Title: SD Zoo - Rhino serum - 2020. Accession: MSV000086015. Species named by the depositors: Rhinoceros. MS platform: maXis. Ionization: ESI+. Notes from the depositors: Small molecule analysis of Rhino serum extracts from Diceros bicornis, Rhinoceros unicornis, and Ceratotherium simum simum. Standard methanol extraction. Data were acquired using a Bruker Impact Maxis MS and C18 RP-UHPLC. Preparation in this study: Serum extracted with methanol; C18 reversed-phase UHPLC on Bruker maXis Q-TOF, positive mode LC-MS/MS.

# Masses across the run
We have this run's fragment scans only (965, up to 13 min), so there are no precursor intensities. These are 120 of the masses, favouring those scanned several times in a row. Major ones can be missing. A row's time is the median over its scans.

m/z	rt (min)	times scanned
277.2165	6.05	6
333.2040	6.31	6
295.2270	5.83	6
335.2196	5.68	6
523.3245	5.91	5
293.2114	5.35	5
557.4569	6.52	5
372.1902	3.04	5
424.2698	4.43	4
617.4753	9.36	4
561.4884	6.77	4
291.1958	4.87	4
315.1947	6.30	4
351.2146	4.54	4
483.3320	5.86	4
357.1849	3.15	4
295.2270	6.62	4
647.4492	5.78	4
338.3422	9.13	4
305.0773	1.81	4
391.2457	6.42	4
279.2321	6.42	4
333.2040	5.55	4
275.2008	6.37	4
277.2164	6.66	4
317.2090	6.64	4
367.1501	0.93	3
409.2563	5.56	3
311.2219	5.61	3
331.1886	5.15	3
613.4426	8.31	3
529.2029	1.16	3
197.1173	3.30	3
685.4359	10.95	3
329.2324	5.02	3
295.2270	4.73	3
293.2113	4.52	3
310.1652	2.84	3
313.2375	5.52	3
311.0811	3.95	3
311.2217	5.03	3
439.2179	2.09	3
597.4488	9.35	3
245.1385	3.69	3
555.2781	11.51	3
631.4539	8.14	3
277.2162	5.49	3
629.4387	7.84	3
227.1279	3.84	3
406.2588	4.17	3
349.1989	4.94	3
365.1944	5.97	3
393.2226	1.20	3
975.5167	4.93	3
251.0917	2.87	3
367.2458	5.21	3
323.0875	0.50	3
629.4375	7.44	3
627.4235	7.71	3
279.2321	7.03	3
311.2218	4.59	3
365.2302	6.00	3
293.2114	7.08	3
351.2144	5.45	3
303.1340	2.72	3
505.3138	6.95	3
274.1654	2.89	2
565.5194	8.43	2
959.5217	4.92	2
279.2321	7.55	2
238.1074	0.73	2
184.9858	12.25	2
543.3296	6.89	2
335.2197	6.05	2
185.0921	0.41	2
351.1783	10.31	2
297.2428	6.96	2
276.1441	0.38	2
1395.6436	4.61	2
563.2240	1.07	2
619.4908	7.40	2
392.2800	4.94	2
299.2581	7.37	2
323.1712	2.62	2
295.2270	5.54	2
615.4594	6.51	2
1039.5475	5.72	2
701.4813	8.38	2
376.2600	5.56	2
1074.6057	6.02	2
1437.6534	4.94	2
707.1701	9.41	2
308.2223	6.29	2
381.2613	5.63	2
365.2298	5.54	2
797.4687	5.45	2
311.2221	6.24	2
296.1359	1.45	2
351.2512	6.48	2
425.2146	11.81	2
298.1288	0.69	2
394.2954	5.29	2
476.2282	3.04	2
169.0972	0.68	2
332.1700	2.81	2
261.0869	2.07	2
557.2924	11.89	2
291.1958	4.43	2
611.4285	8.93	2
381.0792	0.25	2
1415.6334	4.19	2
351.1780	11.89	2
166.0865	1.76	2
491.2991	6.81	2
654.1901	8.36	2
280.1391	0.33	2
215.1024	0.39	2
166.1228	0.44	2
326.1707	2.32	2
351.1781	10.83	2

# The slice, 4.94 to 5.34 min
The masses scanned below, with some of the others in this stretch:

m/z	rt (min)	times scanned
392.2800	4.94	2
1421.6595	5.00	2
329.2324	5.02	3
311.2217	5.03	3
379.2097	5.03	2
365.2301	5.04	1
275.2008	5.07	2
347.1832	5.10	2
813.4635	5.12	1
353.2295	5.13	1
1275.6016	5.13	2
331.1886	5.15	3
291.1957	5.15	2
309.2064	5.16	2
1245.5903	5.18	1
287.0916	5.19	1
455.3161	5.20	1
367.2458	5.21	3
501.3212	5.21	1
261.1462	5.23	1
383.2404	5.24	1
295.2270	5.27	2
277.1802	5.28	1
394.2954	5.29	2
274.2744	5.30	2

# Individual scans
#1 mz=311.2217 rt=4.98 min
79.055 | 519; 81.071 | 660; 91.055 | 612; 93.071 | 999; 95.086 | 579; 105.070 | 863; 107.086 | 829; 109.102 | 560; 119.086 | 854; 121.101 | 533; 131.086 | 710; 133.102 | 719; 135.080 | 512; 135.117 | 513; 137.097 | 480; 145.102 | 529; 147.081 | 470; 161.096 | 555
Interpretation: Likely formula C18H30O4 ([M+H]+, ion C18H31O4+).
Peak formulas, by exact mass:
161.096 = C11H13O+
147.081 = C10H11O+
145.102 = C11H13+
137.097 = C9H13O+
135.117 = C10H15+
135.080 = C9H11O+
133.102 = C10H13+
131.086 = C10H11+
121.101 = C9H13+
119.086 = C9H11+
109.102 = C8H13+
107.086 = C8H11+
105.070 = C8H9+
95.086 = C7H11+
93.071 = C7H9+
91.055 = C7H7+
81.071 = C6H9+
79.055 = C6H7+

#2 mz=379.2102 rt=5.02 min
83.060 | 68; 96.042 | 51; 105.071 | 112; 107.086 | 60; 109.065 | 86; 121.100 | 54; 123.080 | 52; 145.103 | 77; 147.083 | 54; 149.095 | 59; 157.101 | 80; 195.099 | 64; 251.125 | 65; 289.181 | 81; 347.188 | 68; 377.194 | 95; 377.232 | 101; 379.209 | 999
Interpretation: Tentative composition C19H32NaO6+. A better scan would help confirm this.

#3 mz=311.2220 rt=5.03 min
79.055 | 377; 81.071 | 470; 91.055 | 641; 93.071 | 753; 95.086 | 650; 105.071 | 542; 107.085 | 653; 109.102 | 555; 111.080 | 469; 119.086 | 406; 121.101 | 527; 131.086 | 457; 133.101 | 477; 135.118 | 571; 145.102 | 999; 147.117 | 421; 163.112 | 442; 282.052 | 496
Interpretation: Likely formula C18H30O4 ([M+H]+, ion C18H31O4+).
Peak formulas, by exact mass:
163.112 = C11H15O+
147.117 = C11H15+
145.102 = C11H13+
135.118 = C10H15+
133.101 = C10H13+
131.086 = C10H11+
121.101 = C9H13+
119.086 = C9H11+
111.080 = C7H11O+
109.102 = C8H13+
107.085 = C8H11+
105.071 = C8H9+
95.086 = C7H11+
93.071 = C7H9+
91.055 = C7H7+
81.071 = C6H9+
79.055 = C6H7+

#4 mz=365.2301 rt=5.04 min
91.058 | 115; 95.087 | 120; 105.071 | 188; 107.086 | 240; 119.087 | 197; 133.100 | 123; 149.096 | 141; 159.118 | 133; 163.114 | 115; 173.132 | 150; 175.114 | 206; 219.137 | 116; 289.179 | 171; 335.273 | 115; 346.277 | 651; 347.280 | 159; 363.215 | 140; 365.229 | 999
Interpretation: Fragments with one fitting formula: 149.096 C10H13O+, 107.086 C8H11+.

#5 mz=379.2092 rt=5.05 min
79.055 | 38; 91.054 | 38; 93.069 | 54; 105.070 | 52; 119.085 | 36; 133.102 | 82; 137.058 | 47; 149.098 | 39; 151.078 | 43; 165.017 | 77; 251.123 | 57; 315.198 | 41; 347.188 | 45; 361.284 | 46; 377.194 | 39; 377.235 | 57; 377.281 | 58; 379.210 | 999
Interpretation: Tentative composition C19H32NaO6+.

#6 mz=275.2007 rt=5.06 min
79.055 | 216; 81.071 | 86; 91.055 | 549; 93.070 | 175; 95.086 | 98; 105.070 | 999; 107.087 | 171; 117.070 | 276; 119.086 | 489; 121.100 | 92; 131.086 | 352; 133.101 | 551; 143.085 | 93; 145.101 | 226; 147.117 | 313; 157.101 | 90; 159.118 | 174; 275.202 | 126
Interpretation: Comes out with scan 1, and together they fit one molecule, C18H30O4, as [M+H]+ there and [M+H-2H2O]+ here. That would make the ion C18H27O2+.
Peak formulas, by exact mass:
275.202 = C18H27O2+ (precursor)
159.118 = C12H15+
157.101 = C12H13+
147.117 = C11H15+
145.101 = C11H13+
143.085 = C11H11+
133.101 = C10H13+
131.086 = C10H11+
119.086 = C9H11+
117.070 = C9H9+
107.087 = C8H11+
105.070 = C8H9+
95.086 = C7H11+
93.070 = C7H9+
91.055 = C7H7+
81.071 = C6H9+
79.055 = C6H7+

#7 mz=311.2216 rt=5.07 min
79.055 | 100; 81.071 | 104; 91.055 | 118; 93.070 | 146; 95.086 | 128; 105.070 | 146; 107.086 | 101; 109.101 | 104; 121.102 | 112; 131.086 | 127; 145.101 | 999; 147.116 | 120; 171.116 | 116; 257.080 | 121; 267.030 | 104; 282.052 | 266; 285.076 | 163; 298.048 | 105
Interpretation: Ion formula C18H31O4+; adduct and structure open.
Peak formulas, by exact mass:
147.116 = C11H15+
145.101 = C11H13+
131.086 = C10H11+
121.102 = C9H13+
109.101 = C8H13+
107.086 = C8H11+
105.070 = C8H9+
95.086 = C7H11+
93.070 = C7H9+
91.055 = C7H7+
81.071 = C6H9+
79.055 = C6H7+

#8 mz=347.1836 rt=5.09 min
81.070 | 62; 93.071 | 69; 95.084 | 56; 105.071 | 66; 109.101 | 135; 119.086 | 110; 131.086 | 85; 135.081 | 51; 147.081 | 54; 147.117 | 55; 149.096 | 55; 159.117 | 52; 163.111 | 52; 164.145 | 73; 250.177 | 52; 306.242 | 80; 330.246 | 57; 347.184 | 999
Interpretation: Likely formula C18H28O5 ([M+Na]+, ion C18H28NaO5+). A better scan would help confirm this.
Peak formulas, by exact mass:
347.184 = C18H28NaO5+ (precursor)
159.117 = C12H15+
149.096 = C10H13O+
147.117 = C11H15+
147.081 = C10H11O+
135.081 = C9H11O+
131.086 = C10H11+
119.086 = C9H11+
109.101 = C8H13+
105.071 = C8H9+
93.071 = C7H9+
81.070 = C6H9+

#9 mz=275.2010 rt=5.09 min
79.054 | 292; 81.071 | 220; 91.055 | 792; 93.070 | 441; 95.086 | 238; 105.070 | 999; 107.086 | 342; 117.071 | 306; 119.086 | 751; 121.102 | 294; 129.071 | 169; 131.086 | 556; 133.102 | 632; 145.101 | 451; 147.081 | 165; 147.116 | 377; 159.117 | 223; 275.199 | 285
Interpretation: Appears at about the same time as scan 1, and the two masses fit one molecule, C18H30O4, as [M+H]+ there and [M+H-2H2O]+ here. That would make the ion C18H27O2+.
Peak formulas, by exact mass:
275.199 = C18H27O2+ (precursor)
159.117 = C12H15+
147.081 = C10H11O+
145.101 = C11H13+
133.102 = C10H13+
131.086 = C10H11+
129.071 = C10H9+
121.102 = C9H13+
119.086 = C9H11+
117.071 = C9H9+
107.086 = C8H11+
105.070 = C8H9+
95.086 = C7H11+
93.070 = C7H9+
91.055 = C7H7+
81.071 = C6H9+
79.054 = C6H7+

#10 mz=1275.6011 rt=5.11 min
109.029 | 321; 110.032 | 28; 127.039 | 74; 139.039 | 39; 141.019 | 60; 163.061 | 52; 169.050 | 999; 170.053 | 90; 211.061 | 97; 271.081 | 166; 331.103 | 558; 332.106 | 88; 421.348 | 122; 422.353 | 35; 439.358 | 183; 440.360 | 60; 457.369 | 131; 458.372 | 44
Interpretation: [M+H]+ of C61H94O28; probably Soyasaponin Af, CC(=O)OCC1OC(OC2C(O)COC(OC3C(O)C(C)(C)CC4C5=CCC6C7(C)CCC(OC8OC(C(=O)O)C(O)C(O)C8OC8OC(CO)C(O)C(O)C8O)C(C)(CO)C7CCC6(C)C5(C)CCC43C)C2O)C(OC(C)=O)C(OC(C)=O)C1OC(C)=O or a near isomer. Likely class: Organooxygen compounds.
Peak formulas, by exact mass:
457.369 = C30H49O3+
439.358 = C30H47O2+
421.348 = C30H45O+
331.103 = C14H19O9+
271.081 = C12H15O7+
211.061 = C10H11O5+
169.050 = C8H9O4+
163.061 = C6H11O5+
141.019 = C6H5O4+
127.039 = C6H7O3+
109.029 = C6H5O2+

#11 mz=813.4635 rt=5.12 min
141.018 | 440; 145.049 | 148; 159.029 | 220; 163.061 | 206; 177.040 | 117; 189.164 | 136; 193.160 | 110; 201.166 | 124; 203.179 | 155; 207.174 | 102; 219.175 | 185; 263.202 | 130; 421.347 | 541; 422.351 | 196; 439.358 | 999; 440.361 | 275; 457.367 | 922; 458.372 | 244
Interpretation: [M+H]+ of C42H68O15; a weak lead is Kudzusaponin SA1, CC1(C)CC2C3=CCC4C5(C)CCC(OC6OC(C(=O)O)C(O)C(O)C6OC6OC(CO)C(O)C(O)C6O)C(C)(CO)C5CCC4(C)C3(C)CCC2(C)C(O)C1O or something close to it.
Ranked candidates for C42H68O15 [M+H]+:
35% Kudzusaponin SA1, CC1(C)CC2C3=CCC4C5(C)CCC(OC6OC(C(=O)O)C(O)C(O)C6OC6OC(CO)C(O)C(O)C6O)C(C)(CO)C5CCC4(C)C3(C)CCC2(C)C(O)C1O
4% CC1(CO)CCC2(CO)C(O)CC3(C)C(=CCC4C5(C)CCC(OC6OC(C(=O)O)C(O)C(OC7OC(CO)C(O)C(O)C7O)C6O)C(C)(C)C5CCC43C)C2C1
4% CC1(CO)CC(O)C2(C)CCC3(C)C(=CCC4C5(C)CCC(OC6OC(C(=O)O)C(O)C(O)C6OC6OC(CO)C(O)C(O)C6O)C(C)(CO)C5CCC43C)C2C1
57% not listed
Peak formulas, by exact mass:
439.358 = C30H47O2+
421.347 = C30H45O+
263.202 = C17H27O2+
219.175 = C15H23O+
207.174 = C14H23O+
203.179 = C15H23+
193.160 = C13H21O+
189.164 = C14H21+
177.040 = C6H9O6+
163.061 = C6H11O5+
159.029 = C6H7O5+
145.049 = C6H9O4+
141.018 = C6H5O4+

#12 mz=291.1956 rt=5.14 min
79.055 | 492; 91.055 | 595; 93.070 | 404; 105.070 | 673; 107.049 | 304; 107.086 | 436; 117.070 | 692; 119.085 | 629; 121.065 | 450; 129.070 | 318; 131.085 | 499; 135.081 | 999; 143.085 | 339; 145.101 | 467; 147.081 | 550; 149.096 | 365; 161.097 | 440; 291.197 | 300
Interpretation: Ion formula C18H27O3+; adduct and structure open.
Peak formulas, by exact mass:
291.197 = C18H27O3+ (precursor)
161.097 = C11H13O+
149.096 = C10H13O+
147.081 = C10H11O+
145.101 = C11H13+
143.085 = C11H11+
135.081 = C9H11O+
131.085 = C10H11+
129.070 = C10H9+
121.065 = C8H9O+
119.085 = C9H11+
117.070 = C9H9+
107.086 = C8H11+
107.049 = C7H7O+
105.070 = C8H9+
93.070 = C7H9+
91.055 = C7H7+
79.055 = C6H7+

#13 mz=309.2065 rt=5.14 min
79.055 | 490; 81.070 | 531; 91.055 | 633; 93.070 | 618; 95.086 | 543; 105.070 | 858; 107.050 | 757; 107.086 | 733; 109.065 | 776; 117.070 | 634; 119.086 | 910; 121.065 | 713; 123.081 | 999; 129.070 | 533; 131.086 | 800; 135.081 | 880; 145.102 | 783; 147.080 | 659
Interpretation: Ion formula C18H29O4+; adduct and structure open.
Peak formulas, by exact mass:
147.080 = C10H11O+
145.102 = C11H13+
135.081 = C9H11O+
131.086 = C10H11+
129.070 = C10H9+
123.081 = C8H11O+
121.065 = C8H9O+
119.086 = C9H11+
117.070 = C9H9+
109.065 = C7H9O+
107.086 = C8H11+
107.050 = C7H7O+
105.070 = C8H9+
95.086 = C7H11+
93.070 = C7H9+
91.055 = C7H7+
81.070 = C6H9+
79.055 = C6H7+

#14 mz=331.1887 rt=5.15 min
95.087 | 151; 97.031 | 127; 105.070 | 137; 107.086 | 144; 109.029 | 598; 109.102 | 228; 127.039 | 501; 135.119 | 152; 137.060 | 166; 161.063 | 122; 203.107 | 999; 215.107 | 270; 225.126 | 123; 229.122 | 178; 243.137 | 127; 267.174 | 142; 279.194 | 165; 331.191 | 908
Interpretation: Ion formula C18H28NaO4+; adduct and structure open. This ion alone may not settle the call.
Peak formulas, by exact mass:
331.191 = C18H28NaO4+ (precursor)
229.122 = C15H17O2+
225.126 = C14H18NaO+
203.107 = C13H15O2+
137.060 = C8H9O2+
127.039 = C6H7O3+
109.102 = C8H13+
109.029 = C6H5O2+
107.086 = C8H11+
105.070 = C8H9+

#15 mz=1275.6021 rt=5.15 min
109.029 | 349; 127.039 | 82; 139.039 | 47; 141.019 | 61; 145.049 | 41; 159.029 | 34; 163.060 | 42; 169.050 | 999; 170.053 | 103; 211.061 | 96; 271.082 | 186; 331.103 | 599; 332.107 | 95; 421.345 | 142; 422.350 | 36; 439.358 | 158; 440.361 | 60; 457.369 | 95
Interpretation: [M+H]+ of C61H94O28; probably Soyasaponin Af, CC(=O)OCC1OC(OC2C(O)COC(OC3C(O)C(C)(C)CC4C5=CCC6C7(C)CCC(OC8OC(C(=O)O)C(O)C(O)C8OC8OC(CO)C(O)C(O)C8O)C(C)(CO)C7CCC6(C)C5(C)CCC43C)C2O)C(OC(C)=O)C(OC(C)=O)C1OC(C)=O or a near isomer. Likely class: Organooxygen compounds.
Peak formulas, by exact mass:
457.369 = C30H49O3+
439.358 = C30H47O2+
331.103 = C14H19O9+
271.082 = C12H15O7+
211.061 = C10H11O5+
169.050 = C8H9O4+
163.060 = C6H11O5+
145.049 = C6H9O4+
141.019 = C6H5O4+
139.039 = C7H7O3+
127.039 = C6H7O3+
109.029 = C6H5O2+

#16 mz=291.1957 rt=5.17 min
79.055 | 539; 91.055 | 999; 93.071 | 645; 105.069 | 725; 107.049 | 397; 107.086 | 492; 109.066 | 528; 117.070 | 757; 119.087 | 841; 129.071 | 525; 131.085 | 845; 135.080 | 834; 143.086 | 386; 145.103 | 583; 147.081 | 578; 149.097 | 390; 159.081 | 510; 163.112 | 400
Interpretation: Ion formula C18H27O3+; adduct and structure open.
Ranked candidates for C18H26O3 [M+H]+:
22% CCC=CC=C1C(=O)C=CC1CCCCCCCC(=O)O
78% not listed
Peak formulas, by exact mass:
163.112 = C11H15O+
159.081 = C11H11O+
149.097 = C10H13O+
147.081 = C10H11O+
143.086 = C11H11+
135.080 = C9H11O+
131.085 = C10H11+
129.071 = C10H9+
119.087 = C9H11+
117.070 = C9H9+
109.066 = C7H9O+
107.086 = C8H11+
107.049 = C7H7O+
105.069 = C8H9+
93.071 = C7H9+
91.055 = C7H7+
79.055 = C6H7+

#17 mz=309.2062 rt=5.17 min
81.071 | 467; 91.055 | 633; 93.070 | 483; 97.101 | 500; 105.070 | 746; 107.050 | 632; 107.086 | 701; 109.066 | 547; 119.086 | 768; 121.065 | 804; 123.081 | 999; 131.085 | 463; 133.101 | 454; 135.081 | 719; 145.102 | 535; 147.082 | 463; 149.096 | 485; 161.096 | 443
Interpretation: Ion formula C18H29O4+; adduct and structure open.
Peak formulas, by exact mass:
161.096 = C11H13O+
149.096 = C10H13O+
147.082 = C10H11O+
145.102 = C11H13+
135.081 = C9H11O+
133.101 = C10H13+
131.085 = C10H11+
123.081 = C8H11O+
121.065 = C8H9O+
119.086 = C9H11+
109.066 = C7H9O+
107.086 = C8H11+
107.050 = C7H7O+
105.070 = C8H9+
97.101 = C7H13+
93.070 = C7H9+
91.055 = C7H7+
81.071 = C6H9+

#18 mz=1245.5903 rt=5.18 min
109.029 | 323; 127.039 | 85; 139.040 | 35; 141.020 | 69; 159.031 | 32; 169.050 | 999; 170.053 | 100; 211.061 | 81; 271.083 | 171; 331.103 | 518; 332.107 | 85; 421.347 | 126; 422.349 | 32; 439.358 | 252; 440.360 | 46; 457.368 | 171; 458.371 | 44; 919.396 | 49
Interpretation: [M+H]+ of C60H92O27; a weak lead is Soyasaponin Ah, CC(=O)OCC1OC(OC2C(O)COC(OC3C(O)C(C)(C)CC4C5=CCC6C7(C)CCC(OC8OC(C(=O)O)C(O)C(O)C8OC8OCC(O)C(O)C8O)C(C)(CO)C7CCC6(C)C5(C)CCC43C)C2O)C(OC(C)=O)C(OC(C)=O)C1OC(C)=O or something close to it.
Peak formulas, by exact mass:
919.396 = C46H63O19+
457.368 = C30H49O3+
439.358 = C30H47O2+
421.347 = C30H45O+
331.103 = C14H19O9+
211.061 = C10H11O5+
169.050 = C8H9O4+
141.020 = C6H5O4+
127.039 = C6H7O3+
109.029 = C6H5O2+

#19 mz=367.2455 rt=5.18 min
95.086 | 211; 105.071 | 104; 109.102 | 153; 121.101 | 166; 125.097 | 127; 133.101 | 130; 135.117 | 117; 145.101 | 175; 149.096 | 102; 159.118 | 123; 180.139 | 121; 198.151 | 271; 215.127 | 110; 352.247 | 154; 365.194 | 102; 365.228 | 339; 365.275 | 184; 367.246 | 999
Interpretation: Fragments with one fitting formula: 145.101 C11H13+, 135.117 C10H15+, 133.101 C10H13+, 95.086 C7H11+.

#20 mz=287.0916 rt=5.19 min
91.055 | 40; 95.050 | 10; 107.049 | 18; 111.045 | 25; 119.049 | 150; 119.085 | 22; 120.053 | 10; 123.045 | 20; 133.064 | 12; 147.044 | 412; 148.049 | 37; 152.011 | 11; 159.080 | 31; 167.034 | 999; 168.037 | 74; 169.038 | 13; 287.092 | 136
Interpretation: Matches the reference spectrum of Sakuranetin. Formula C16H14O5, ion [M+H]+, structure COc1cc(O)c2c(c1)OC(c1ccc(O)cc1)CC2=O. Compound class: Flavonoids.
Peak formulas, by exact mass:
287.092 = C16H15O5+ (precursor)
167.034 = C8H7O4+
147.044 = C9H7O2+
123.045 = C7H7O2+
119.049 = C8H7O+
111.045 = C6H7O2+
107.049 = C7H7O+
95.050 = C6H7O+ from *c1ccc(O)cc1
91.055 = C7H7+ benzyl/tropylium

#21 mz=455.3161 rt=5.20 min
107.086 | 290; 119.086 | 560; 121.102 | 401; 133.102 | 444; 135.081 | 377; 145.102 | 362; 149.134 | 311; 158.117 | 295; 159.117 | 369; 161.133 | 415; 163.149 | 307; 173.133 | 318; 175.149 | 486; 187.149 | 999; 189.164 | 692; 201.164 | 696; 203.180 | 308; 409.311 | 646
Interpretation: Ion formula C29H43O4+; adduct and structure open.
Peak formulas, by exact mass:
409.311 = C28H41O2+ (CH2O2 lost)
203.180 = C15H23+
201.164 = C15H21+
189.164 = C14H21+
187.149 = C14H19+
175.149 = C13H19+
173.133 = C13H17+
163.149 = C12H19+
161.133 = C12H17+
159.117 = C12H15+
149.134 = C11H17+
145.102 = C11H13+
135.081 = C9H11O+
133.102 = C10H13+
121.102 = C9H13+
119.086 = C9H11+
107.086 = C8H11+

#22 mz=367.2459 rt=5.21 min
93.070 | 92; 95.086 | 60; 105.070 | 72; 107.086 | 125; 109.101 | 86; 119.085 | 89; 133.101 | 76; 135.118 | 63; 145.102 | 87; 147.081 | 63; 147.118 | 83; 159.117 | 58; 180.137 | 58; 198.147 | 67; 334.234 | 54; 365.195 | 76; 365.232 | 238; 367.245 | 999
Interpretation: Fragments with one fitting formula: 109.101 C8H13+, 107.086 C8H11+, 95.086 C7H11+, 93.070 C7H9+.

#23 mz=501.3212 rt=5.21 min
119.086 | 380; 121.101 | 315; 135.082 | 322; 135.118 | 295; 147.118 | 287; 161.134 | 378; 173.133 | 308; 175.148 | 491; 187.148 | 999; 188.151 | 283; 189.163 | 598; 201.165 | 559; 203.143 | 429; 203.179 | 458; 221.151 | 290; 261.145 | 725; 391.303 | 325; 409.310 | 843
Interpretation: Likely formula C30H44O6 ([M+H]+, ion C30H45O6+).
Peak formulas, by exact mass:
409.310 = C28H41O2+ (C2H4O4 lost)
203.143 = C14H19O+
201.165 = C15H21+
189.163 = C14H21+
187.148 = C14H19+
175.148 = C13H19+
173.133 = C13H17+
161.134 = C12H17+
147.118 = C11H15+
135.118 = C10H15+
121.101 = C9H13+
119.086 = C9H11+

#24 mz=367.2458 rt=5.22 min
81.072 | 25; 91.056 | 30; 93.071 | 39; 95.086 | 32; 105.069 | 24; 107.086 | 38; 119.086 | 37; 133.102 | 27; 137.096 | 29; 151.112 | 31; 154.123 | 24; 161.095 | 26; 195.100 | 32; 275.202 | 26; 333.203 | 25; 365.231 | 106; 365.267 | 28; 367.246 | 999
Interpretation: Fragments with one fitting formula: 154.123 C9H16NO+, 151.112 C10H15O+, 137.096 C9H13O+, 133.102 C10H13+, 119.086 C9H11+, 107.086 C8H11+.

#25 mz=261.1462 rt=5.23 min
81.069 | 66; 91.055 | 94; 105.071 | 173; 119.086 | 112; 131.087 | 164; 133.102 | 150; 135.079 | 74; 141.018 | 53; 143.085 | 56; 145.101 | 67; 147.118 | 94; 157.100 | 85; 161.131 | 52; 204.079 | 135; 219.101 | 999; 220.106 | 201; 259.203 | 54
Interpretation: Fragments with one fitting formula: 119.086 C9H11+, 91.055 C7H7+.

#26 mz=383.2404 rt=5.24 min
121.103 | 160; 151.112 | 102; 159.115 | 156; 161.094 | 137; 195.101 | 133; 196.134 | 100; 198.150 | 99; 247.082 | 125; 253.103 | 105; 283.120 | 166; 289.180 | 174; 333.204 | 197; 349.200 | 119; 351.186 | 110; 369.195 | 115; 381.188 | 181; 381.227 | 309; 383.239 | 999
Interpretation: Fragments with one fitting formula: 151.112 C10H15O+.

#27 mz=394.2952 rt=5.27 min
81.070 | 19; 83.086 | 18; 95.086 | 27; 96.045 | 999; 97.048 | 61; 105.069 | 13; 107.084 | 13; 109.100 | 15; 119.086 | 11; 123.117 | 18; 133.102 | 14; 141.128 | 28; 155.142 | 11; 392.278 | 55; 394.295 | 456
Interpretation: Ion formula C23H40NO4+; adduct and structure open. A better scan would help confirm this.
Peak formulas, by exact mass:
394.295 = C23H40NO4+ (precursor)
96.045 = C5H6NO+

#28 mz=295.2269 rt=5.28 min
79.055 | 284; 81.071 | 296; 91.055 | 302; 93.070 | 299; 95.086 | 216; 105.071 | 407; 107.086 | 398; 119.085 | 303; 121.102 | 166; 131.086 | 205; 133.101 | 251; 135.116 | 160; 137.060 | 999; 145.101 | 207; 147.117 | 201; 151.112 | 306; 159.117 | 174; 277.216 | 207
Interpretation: Ion formula C18H31O3+; adduct and structure open.
Peak formulas, by exact mass:
277.216 = C18H29O2+ (H2O lost)
159.117 = C12H15+
151.112 = C10H15O+
147.117 = C11H15+
145.101 = C11H13+
137.060 = C8H9O2+
135.116 = C10H15+
133.101 = C10H13+
131.086 = C10H11+
121.102 = C9H13+
119.085 = C9H11+
107.086 = C8H11+
105.071 = C8H9+
95.086 = C7H11+
93.070 = C7H9+
91.055 = C7H7+
81.071 = C6H9+
79.055 = C6H7+

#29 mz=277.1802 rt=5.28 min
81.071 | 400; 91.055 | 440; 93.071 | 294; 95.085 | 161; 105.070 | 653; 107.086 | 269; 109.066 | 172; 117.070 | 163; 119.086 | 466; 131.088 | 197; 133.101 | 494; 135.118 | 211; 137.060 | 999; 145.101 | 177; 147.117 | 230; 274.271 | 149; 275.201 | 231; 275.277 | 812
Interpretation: Ion formula C17H25O3+; adduct and structure open.
Peak formulas, by exact mass:
147.117 = C11H15+
137.060 = C8H9O2+
135.118 = C10H15+
133.101 = C10H13+
119.086 = C9H11+
117.070 = C9H9+
107.086 = C8H11+
105.070 = C8H9+
95.085 = C7H11+
93.071 = C7H9+
91.055 = C7H7+

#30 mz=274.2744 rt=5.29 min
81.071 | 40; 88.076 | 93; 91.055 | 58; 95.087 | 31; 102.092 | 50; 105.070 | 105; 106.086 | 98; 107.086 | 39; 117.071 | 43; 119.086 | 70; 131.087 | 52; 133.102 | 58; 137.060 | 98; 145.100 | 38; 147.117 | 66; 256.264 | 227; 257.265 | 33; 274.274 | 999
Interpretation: Ion formula C16H36NO2+; adduct and structure open.

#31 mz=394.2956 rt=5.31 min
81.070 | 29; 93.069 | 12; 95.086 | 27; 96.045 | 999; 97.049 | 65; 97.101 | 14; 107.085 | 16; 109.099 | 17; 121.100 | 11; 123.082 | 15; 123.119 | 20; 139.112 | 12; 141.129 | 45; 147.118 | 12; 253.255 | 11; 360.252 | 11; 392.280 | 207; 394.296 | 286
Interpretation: Ion formula C23H40NO4+; adduct and structure open. A better scan would help confirm this.
Peak formulas, by exact mass:
394.296 = C23H40NO4+ (precursor)
96.045 = C5H6NO+

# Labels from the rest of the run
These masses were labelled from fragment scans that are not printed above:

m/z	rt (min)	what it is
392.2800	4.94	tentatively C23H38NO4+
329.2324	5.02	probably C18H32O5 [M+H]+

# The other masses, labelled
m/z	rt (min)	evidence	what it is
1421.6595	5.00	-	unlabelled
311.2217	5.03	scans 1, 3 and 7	probably C18H30O4 [M+H]+
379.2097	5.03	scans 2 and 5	tentatively C19H32NaO6+
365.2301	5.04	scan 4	unlabelled
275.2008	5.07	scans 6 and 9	C18H27O2+
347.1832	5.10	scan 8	probably C18H28O5 [M+Na]+
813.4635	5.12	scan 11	tentatively Kudzusaponin SA1 or an isomer, C42H68O15 [M+H]+
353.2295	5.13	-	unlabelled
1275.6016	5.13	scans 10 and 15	likely Soyasaponin Af or an isomer, C61H94O28 [M+H]+
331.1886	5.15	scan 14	probably C18H28NaO4+
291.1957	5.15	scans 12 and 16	C18H27O3+
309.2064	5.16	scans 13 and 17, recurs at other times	C18H29O4+ (perhaps background, or a peak's tail)
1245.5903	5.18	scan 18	tentatively Soyasaponin Ah or an isomer, C60H92O27 [M+H]+
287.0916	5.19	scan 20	putatively Sakuranetin, C16H14O5 [M+H]+
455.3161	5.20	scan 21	C29H43O4+
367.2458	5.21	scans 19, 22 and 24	unlabelled
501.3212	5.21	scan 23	probably C30H44O6 [M+H]+
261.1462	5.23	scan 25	unlabelled
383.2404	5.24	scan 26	unlabelled
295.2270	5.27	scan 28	C18H31O3+
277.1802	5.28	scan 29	C17H25O3+
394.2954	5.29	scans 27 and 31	probably C23H40NO4+
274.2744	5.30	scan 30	probably C16H36NO2+